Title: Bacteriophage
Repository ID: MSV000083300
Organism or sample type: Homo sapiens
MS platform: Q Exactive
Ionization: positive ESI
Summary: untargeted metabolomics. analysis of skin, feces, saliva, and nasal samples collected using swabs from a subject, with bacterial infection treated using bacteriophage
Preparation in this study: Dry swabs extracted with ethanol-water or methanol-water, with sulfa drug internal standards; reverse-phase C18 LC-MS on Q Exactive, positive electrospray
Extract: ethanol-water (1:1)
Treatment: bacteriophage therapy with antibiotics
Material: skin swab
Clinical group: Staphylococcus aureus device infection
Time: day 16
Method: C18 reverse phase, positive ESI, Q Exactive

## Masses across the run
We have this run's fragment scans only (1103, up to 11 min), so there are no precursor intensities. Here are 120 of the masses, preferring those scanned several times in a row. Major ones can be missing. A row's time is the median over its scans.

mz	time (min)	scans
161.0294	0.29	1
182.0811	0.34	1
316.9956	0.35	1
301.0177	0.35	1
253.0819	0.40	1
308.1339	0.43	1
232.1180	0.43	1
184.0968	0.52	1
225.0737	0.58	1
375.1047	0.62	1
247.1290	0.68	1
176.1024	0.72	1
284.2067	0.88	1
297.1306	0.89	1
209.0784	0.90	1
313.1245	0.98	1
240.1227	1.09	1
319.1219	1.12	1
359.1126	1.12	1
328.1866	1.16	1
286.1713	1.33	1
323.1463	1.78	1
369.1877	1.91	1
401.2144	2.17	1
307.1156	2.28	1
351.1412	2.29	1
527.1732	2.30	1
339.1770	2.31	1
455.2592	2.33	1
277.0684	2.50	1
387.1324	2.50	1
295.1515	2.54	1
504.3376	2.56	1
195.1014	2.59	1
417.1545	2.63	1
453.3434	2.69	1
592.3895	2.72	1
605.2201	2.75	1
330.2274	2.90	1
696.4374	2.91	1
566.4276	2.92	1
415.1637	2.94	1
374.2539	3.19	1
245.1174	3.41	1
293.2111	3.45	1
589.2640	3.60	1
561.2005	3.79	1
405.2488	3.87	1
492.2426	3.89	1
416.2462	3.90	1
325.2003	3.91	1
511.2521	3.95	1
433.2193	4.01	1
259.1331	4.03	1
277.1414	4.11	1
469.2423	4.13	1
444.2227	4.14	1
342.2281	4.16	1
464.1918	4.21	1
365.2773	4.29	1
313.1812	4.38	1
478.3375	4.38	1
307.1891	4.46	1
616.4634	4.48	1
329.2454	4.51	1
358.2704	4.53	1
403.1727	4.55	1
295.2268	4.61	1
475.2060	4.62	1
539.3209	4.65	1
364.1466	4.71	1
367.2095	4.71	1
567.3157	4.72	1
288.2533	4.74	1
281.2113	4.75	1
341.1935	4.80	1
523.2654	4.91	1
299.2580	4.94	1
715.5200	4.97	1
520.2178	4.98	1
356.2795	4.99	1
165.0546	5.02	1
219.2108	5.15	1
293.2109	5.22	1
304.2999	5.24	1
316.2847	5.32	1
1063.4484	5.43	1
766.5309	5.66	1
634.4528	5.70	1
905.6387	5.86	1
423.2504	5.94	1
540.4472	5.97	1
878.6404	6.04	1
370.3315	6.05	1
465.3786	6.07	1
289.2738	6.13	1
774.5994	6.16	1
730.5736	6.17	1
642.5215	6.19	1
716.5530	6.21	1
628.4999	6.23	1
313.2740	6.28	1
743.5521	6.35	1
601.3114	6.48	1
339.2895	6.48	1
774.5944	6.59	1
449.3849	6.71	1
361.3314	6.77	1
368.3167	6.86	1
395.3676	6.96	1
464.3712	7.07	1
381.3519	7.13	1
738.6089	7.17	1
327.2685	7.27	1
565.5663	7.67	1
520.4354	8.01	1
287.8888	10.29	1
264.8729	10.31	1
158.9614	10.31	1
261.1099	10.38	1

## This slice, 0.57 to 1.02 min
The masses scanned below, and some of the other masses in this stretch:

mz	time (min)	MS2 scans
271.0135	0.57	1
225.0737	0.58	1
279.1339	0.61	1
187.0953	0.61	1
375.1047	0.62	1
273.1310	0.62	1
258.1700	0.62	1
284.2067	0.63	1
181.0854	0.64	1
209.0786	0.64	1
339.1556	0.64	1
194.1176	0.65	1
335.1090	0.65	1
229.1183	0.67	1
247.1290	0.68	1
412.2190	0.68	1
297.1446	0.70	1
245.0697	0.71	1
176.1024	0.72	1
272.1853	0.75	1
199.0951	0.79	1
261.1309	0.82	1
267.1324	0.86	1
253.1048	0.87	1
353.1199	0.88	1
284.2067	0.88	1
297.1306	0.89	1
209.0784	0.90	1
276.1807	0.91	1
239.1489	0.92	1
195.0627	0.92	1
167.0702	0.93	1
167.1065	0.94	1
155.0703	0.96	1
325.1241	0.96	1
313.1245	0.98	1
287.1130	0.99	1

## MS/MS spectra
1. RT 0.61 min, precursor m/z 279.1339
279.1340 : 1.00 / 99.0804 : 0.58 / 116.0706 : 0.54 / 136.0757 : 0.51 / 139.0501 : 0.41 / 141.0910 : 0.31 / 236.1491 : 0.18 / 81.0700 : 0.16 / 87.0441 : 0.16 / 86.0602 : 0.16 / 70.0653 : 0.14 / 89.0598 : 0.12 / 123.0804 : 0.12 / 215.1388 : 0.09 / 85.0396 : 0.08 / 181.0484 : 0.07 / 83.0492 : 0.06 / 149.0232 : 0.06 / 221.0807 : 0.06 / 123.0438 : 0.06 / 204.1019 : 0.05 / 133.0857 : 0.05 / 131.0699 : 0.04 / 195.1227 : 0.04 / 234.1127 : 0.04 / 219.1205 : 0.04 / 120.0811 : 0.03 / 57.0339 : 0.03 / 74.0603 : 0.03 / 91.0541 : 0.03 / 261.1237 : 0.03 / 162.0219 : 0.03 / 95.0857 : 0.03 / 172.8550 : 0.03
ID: C14H19N2O4+; most likely C14H18N2O4 as [M+H]+. No structure assigned.
Possible structures for C14H18N2O4 [M+H]+ (probability): 20% tyrosyl-proline, NC(Cc1ccc(O)cc1)C(=O)N1CCCC1C(=O)O; 80% none of these
Peak formulas, by exact mass: 279.1340 C14H19N2O4+ (precursor); 261.1237 C14H17N2O3+; 234.1127 C13H16NO3+; 221.0807 C12H13O4+; 204.1019 C12H14NO2+; 149.0232 C8H5O3+; 141.0910 C8H13O2+; 139.0501 C6H7N2O2+; 136.0757 C8H10NO+; 131.0699 C6H11O3+; 123.0804 C8H11O+; 123.0438 C7H7O2+; 120.0811 C8H10N+; 116.0706 C5H10NO2+; 99.0804 C6H11O+; 95.0857 C7H11+; 91.0541 C7H7+; 87.0441 C4H7O2+; 86.0602 C4H8NO+; 85.0396 C3H5N2O+; 83.0492 C5H7O+; 81.0700 C6H9+; 74.0603 C3H8NO+; 70.0653 C4H8N+; 57.0339 C3H5O+

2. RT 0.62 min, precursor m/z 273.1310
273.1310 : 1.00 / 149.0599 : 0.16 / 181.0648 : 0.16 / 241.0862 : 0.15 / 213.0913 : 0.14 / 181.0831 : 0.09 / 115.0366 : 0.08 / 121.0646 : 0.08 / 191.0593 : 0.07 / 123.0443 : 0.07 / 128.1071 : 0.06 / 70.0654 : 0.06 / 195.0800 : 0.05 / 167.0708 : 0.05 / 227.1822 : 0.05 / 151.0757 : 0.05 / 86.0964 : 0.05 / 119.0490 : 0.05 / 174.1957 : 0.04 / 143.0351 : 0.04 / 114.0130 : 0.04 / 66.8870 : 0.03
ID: Small ions: 128.1071 C7H14NO+, 121.0646 C8H9O+, 86.0964 C5H12N+, 70.0654 C4H8N+. Often a marker: 86.0964 (leucine or isoleucine immonium), 70.0654 (proline immonium); isomers are possible.

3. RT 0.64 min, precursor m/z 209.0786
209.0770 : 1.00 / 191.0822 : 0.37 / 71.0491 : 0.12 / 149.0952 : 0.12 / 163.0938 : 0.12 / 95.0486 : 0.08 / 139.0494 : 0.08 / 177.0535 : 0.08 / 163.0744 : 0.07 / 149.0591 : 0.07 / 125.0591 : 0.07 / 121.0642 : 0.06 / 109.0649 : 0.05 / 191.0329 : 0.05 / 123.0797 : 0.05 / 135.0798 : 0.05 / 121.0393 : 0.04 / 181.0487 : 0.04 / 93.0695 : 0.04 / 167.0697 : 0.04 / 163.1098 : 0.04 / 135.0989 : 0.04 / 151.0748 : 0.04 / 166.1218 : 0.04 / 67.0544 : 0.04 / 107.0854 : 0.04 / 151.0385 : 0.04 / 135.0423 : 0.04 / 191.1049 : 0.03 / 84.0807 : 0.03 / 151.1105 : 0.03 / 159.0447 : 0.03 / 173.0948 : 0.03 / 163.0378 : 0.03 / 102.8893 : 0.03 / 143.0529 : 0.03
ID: Mass differences fit CH4O to 177.0535. Small ions: 109.0649 C7H9O+, 107.0854 C8H11+, 93.0695 C7H9+, 71.0491 C4H7O+, 67.0544 C5H7+.

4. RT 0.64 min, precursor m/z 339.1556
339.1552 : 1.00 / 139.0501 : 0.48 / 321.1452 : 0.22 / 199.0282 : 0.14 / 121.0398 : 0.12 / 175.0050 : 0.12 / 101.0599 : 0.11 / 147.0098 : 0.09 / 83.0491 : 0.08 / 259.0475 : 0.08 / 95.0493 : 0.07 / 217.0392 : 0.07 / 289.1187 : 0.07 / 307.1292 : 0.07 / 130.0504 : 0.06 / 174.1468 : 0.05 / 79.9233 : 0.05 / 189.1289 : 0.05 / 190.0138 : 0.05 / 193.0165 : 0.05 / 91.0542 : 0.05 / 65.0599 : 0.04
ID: Mass differences fit H2O to 321.1452, CH4O to 307.1292. Small ions: 139.0501 C6H7N2O2+, 130.0504 C5H8NO3+, 101.0599 C5H9O2+, 95.0493 C6H7O+, 91.0542 C7H7+, 83.0491 C5H7O+. Ranked ion formulas (unconfirmed): C16H23N2O6+ 0.40.

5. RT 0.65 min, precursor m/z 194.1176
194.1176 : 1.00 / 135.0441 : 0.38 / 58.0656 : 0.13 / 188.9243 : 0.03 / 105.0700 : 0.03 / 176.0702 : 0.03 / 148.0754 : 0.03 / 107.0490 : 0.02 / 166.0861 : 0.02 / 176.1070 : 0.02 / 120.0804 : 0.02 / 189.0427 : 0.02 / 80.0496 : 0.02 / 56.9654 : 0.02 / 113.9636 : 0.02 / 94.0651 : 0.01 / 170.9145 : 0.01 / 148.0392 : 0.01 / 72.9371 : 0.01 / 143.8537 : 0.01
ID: [M]+ of C11H16NO2; a weak lead is (4-carboxyphenyl)methyl-trimethylazanium, C[N+](C)(C)Cc1ccc(C(=O)O)cc1 or something close to it.
Possible structures for C11H16NO2 [M]+ (probability): 49% (4-carboxyphenyl)methyl-trimethylazanium, C[N+](C)(C)Cc1ccc(C(=O)O)cc1; 6% (3-carboxyphenyl)methyl-trimethylazanium, C[N+](C)(C)Cc1cccc(C(=O)O)c1; 45% none of these
Peak formulas, by exact mass: 194.1176 C11H16NO2+ (precursor); 176.1070 C11H14NO+; 166.0861 C9H12NO2+; 148.0754 C9H10NO+; 135.0441 C8H7O2+; 120.0804 C8H10N+; 107.0490 C7H7O+; 105.0700 C8H9+; 80.0496 C5H6N+; 58.0656 C3H8N+

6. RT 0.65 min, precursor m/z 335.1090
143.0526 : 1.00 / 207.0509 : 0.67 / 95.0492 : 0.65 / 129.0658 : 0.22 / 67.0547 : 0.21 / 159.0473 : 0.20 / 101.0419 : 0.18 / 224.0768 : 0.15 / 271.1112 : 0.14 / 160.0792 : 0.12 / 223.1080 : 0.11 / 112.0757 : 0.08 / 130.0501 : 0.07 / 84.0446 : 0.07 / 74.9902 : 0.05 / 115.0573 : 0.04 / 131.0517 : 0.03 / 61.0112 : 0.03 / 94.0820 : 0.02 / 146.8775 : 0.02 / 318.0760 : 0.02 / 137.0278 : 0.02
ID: Tentative composition C13H23N2O4S2+. Another ion of the same compound would help confirm this.
Peak formulas, by exact mass: 271.1112 C12H19N2O3S+; 224.0768 C8H18NO2S2+; 223.1080 C11H15N2O3+; 207.0509 C8H15O2S2+; 160.0792 C7H14NOS+; 159.0473 C7H11O2S+; 143.0526 C7H11OS+; 130.0501 C5H8NO3+; 129.0658 C5H9N2O2+; 115.0573 C6H11S+; 112.0757 C6H10NO+; 101.0419 C5H9S+; 95.0492 C6H7O+; 84.0446 C4H6NO+; 74.9902 C2H3OS+; 67.0547 C5H7+

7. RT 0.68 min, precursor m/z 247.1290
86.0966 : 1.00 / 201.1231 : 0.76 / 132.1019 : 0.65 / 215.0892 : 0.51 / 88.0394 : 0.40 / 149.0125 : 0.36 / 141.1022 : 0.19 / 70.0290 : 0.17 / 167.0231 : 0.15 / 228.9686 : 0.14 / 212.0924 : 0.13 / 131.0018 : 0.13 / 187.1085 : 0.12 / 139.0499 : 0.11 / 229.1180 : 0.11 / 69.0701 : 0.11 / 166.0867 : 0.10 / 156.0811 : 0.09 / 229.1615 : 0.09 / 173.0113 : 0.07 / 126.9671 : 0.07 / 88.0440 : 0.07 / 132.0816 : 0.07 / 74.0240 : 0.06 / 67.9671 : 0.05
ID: C10H19N2O5+; most likely C10H18N2O5 as [M+H]+. No structure assigned.
Possible structures for C10H18N2O5 [M+H]+ (probability): 16% Asp-Ile, CCC(C)C(NC(=O)C(N)CC(=O)O)C(=O)O; 10% aspartylleucine, CC(C)CC(NC(=O)C(N)CC(=O)O)C(=O)O; 74% none of these
Peak formulas, by exact mass: 229.1180 C10H17N2O4+; 212.0924 C10H14NO4+; 201.1231 C9H17N2O3+; 187.1085 C8H15N2O3+; 166.0867 C9H12NO2+; 141.1022 C7H13N2O+; 132.1019 C6H14NO2+; 132.0816 C9H10N+; 88.0394 C3H6NO2+; 86.0966 C5H12N+; 74.0240 C2H4NO2+; 70.0290 C3H4NO+; 69.0701 C5H9+

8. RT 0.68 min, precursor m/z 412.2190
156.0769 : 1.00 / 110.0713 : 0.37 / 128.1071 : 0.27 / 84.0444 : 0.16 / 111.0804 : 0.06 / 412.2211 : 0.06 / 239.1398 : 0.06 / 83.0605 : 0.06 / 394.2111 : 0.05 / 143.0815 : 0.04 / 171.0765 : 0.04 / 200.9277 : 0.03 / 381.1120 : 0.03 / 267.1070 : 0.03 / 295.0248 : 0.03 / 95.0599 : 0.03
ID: C18H30N5O6+; most likely C18H29N5O6 as [M+H]+. No structure assigned.
Possible structures for C18H29N5O6 [M+H]+ (probability): 20% CCCCC(O)CC(=O)NC(CCC(N)=O)C(=O)NC(Cc1cnc[nH]1)C(=O)O (in silico); 80% none of these
Peak formulas, by exact mass: 412.2211 C18H30N5O6+ (precursor); 239.1398 C12H19N2O3+; 156.0769 C6H10N3O2+; 143.0815 C6H11N2O2+; 128.1071 C7H14NO+; 111.0804 C7H11O+; 110.0713 C5H8N3+; 84.0444 C4H6NO+; 83.0605 C4H7N2+

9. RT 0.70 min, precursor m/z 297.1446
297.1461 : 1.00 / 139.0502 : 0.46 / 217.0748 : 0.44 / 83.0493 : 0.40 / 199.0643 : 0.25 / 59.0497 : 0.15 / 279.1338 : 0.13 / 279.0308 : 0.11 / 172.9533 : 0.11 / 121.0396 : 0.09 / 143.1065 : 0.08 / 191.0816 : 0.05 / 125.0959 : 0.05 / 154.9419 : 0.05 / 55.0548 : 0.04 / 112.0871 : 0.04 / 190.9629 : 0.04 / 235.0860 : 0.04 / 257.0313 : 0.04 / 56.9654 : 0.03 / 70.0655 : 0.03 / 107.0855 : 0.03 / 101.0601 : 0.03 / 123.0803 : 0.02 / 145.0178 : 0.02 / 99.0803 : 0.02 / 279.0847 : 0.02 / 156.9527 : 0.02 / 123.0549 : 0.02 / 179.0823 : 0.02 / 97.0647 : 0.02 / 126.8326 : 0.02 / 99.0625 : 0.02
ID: C14H21N2O5+; most likely C14H20N2O5 as [M+H]+. No structure assigned. A better scan would help confirm this.
Peak formulas, by exact mass: 297.1461 C14H21N2O5+ (precursor); 279.1338 C14H19N2O4+; 191.0816 C10H11N2O2+; 179.0823 C9H11N2O2+; 143.1065 C8H15O2+; 139.0502 C6H7N2O2+; 125.0959 C8H13O+; 123.0803 C8H11O+; 123.0549 C6H7N2O+; 121.0396 C6H5N2O+; 107.0855 C8H11+; 101.0601 C5H9O2+; 99.0803 C6H11O+; 97.0647 C6H9O+; 83.0493 C5H7O+; 70.0655 C4H8N+; 59.0497 C3H7O+; 55.0548 C4H7+

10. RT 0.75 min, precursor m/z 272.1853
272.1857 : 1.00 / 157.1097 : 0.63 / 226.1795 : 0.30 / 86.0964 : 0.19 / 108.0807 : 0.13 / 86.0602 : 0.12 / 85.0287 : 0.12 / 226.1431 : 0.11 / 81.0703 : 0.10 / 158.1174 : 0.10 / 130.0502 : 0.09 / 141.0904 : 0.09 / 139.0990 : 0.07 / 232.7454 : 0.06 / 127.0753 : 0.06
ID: Tentative composition C14H26NO4+.
Peak formulas, by exact mass: 272.1857 C14H26NO4+ (precursor); 226.1795 C13H24NO2+; 226.1431 C12H20NO3+; 158.1174 C8H16NO2+; 141.0904 C8H13O2+; 130.0502 C5H8NO3+; 127.0753 C7H11O2+; 108.0807 C7H10N+; 86.0964 C5H12N+; 86.0602 C4H8NO+; 85.0287 C4H5O2+; 81.0703 C6H9+

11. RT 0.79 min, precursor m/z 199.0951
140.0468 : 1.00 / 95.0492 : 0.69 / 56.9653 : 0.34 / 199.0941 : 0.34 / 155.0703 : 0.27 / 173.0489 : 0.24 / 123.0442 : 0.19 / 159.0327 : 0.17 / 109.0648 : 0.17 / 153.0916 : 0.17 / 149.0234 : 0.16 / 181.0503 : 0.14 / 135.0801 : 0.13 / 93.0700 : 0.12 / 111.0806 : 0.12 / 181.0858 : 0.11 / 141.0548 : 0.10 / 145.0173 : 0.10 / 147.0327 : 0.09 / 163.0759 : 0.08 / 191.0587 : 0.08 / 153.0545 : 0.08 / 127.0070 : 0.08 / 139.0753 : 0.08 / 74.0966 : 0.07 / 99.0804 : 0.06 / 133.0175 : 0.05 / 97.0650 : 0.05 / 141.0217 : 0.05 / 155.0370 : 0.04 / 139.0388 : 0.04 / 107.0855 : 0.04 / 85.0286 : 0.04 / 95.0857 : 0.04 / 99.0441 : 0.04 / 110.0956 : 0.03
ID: Mass differences fit H2O to 181.0858, CH2O2 + H2O to 135.0801. Small ions: 155.0703 C8H11O3+, 153.0916 C9H13O2+, 153.0545 C8H9O3+, 141.0548 C7H9O3+, 123.0442 C7H7O2+, 111.0806 C7H11O+, 109.0648 C7H9O+, 99.0804 C6H11O+, 97.0650 C6H9O+, 95.0492 C6H7O+, 93.0700 C7H9+.

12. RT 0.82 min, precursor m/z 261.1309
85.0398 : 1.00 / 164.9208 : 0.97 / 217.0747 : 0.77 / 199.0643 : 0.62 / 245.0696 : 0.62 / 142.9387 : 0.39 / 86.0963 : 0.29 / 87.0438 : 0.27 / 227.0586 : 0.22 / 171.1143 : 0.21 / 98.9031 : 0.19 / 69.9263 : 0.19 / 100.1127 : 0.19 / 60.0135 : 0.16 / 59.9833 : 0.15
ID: Small ions: 100.1127 C6H14N+, 86.0963 C5H12N+, 85.0398 C3H5N2O+. Often a marker: 86.0963 (leucine or isoleucine immonium); isomers are possible.

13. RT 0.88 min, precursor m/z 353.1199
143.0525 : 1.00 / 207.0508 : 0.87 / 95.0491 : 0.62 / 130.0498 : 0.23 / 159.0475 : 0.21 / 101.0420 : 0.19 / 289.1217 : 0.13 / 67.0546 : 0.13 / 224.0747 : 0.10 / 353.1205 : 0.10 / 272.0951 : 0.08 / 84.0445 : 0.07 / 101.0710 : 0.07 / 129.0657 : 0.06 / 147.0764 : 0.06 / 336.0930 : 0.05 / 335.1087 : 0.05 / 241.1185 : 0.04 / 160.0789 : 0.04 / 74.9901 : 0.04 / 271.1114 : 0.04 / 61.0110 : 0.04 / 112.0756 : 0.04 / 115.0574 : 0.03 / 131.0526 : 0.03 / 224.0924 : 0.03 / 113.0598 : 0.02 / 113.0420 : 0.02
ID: C13H25N2O5S2+; most likely C13H24N2O5S2 as [M+H]+. No structure assigned.
Peak formulas, by exact mass: 353.1205 C13H25N2O5S2+ (precursor); 336.0930 C13H22NO5S2+; 335.1087 C13H23N2O4S2+; 289.1217 C12H21N2O4S+; 272.0951 C12H18NO4S+; 241.1185 C11H17N2O4+; 224.0747 C11H14NO2S+; 207.0508 C8H15O2S2+; 160.0789 C7H14NOS+; 159.0475 C7H11O2S+; 147.0764 C5H11N2O3+; 143.0525 C7H11OS+; 130.0498 C5H8NO3+; 129.0657 C5H9N2O2+; 101.0710 C4H9N2O+; 101.0420 C5H9S+; 95.0491 C6H7O+; 84.0445 C4H6NO+; 74.9901 C2H3OS+; 67.0546 C5H7+

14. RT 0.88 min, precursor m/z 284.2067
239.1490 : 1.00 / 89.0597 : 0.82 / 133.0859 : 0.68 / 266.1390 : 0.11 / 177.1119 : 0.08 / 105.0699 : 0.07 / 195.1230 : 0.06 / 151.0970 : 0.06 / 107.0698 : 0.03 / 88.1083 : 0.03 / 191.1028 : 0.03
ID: Tentatively 3,6,9,12,15-Pentaoxaheptadecan-1-ol, CCOCCOCCOCCOCCOCCO (C12H26O6, [M+NH4]+).
Possible structures for C12H26O6 [M+NH4]+ (probability): 54% 3,6,9,12,15-Pentaoxaheptadecan-1-ol, CCOCCOCCOCCOCCOCCO; 46% none of these
Peak formulas, by exact mass: 239.1490 C10H23O6+; 195.1230 C8H19O5+; 151.0970 C6H15O4+; 133.0859 C6H13O3+; 105.0699 C8H9+; 89.0597 C4H9O2+

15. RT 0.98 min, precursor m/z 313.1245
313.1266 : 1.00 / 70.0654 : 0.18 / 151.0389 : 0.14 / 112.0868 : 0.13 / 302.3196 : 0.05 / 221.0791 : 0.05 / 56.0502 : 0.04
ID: Small ions: 112.0868 C5H10N3+, 70.0654 C4H8N+. Often a marker: 70.0654 (proline immonium); isomers are possible.

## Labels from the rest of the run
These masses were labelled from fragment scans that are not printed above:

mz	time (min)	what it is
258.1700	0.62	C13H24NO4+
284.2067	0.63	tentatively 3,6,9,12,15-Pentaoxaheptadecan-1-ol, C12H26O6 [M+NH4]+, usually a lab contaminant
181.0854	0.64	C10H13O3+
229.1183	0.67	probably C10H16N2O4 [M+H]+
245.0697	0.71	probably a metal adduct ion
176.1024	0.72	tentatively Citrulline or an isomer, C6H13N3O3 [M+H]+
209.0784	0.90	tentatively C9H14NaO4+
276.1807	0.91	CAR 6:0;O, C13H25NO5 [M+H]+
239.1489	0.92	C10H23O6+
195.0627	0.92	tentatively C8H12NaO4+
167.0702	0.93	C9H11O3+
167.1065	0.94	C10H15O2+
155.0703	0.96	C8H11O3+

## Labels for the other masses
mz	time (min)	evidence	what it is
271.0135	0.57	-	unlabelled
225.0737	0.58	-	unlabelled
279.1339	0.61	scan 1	probably C14H18N2O4 [M+H]+
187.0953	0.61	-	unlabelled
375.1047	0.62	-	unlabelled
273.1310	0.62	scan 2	unlabelled
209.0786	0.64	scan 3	unlabelled
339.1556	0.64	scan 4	unlabelled
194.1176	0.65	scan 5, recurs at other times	tentatively (4-carboxyphenyl)methyl-trimethylazanium or an isomer, C11H16NO2 [M]+, usually a lab contaminant (perhaps background, or a peak's tail)
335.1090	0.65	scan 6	tentatively C13H23N2O4S2+
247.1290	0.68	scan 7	probably C10H18N2O5 [M+H]+
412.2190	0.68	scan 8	probably C18H29N5O6 [M+H]+
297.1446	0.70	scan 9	probably C14H20N2O5 [M+H]+
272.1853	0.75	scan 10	tentatively C14H26NO4+
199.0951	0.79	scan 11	unlabelled
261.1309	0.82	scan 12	unlabelled
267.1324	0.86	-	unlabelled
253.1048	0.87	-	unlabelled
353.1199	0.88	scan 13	probably C13H24N2O5S2 [M+H]+
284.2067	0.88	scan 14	tentatively 3,6,9,12,15-Pentaoxaheptadecan-1-ol, C12H26O6 [M+NH4]+, usually a lab contaminant
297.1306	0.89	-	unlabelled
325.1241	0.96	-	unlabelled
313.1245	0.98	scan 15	unlabelled
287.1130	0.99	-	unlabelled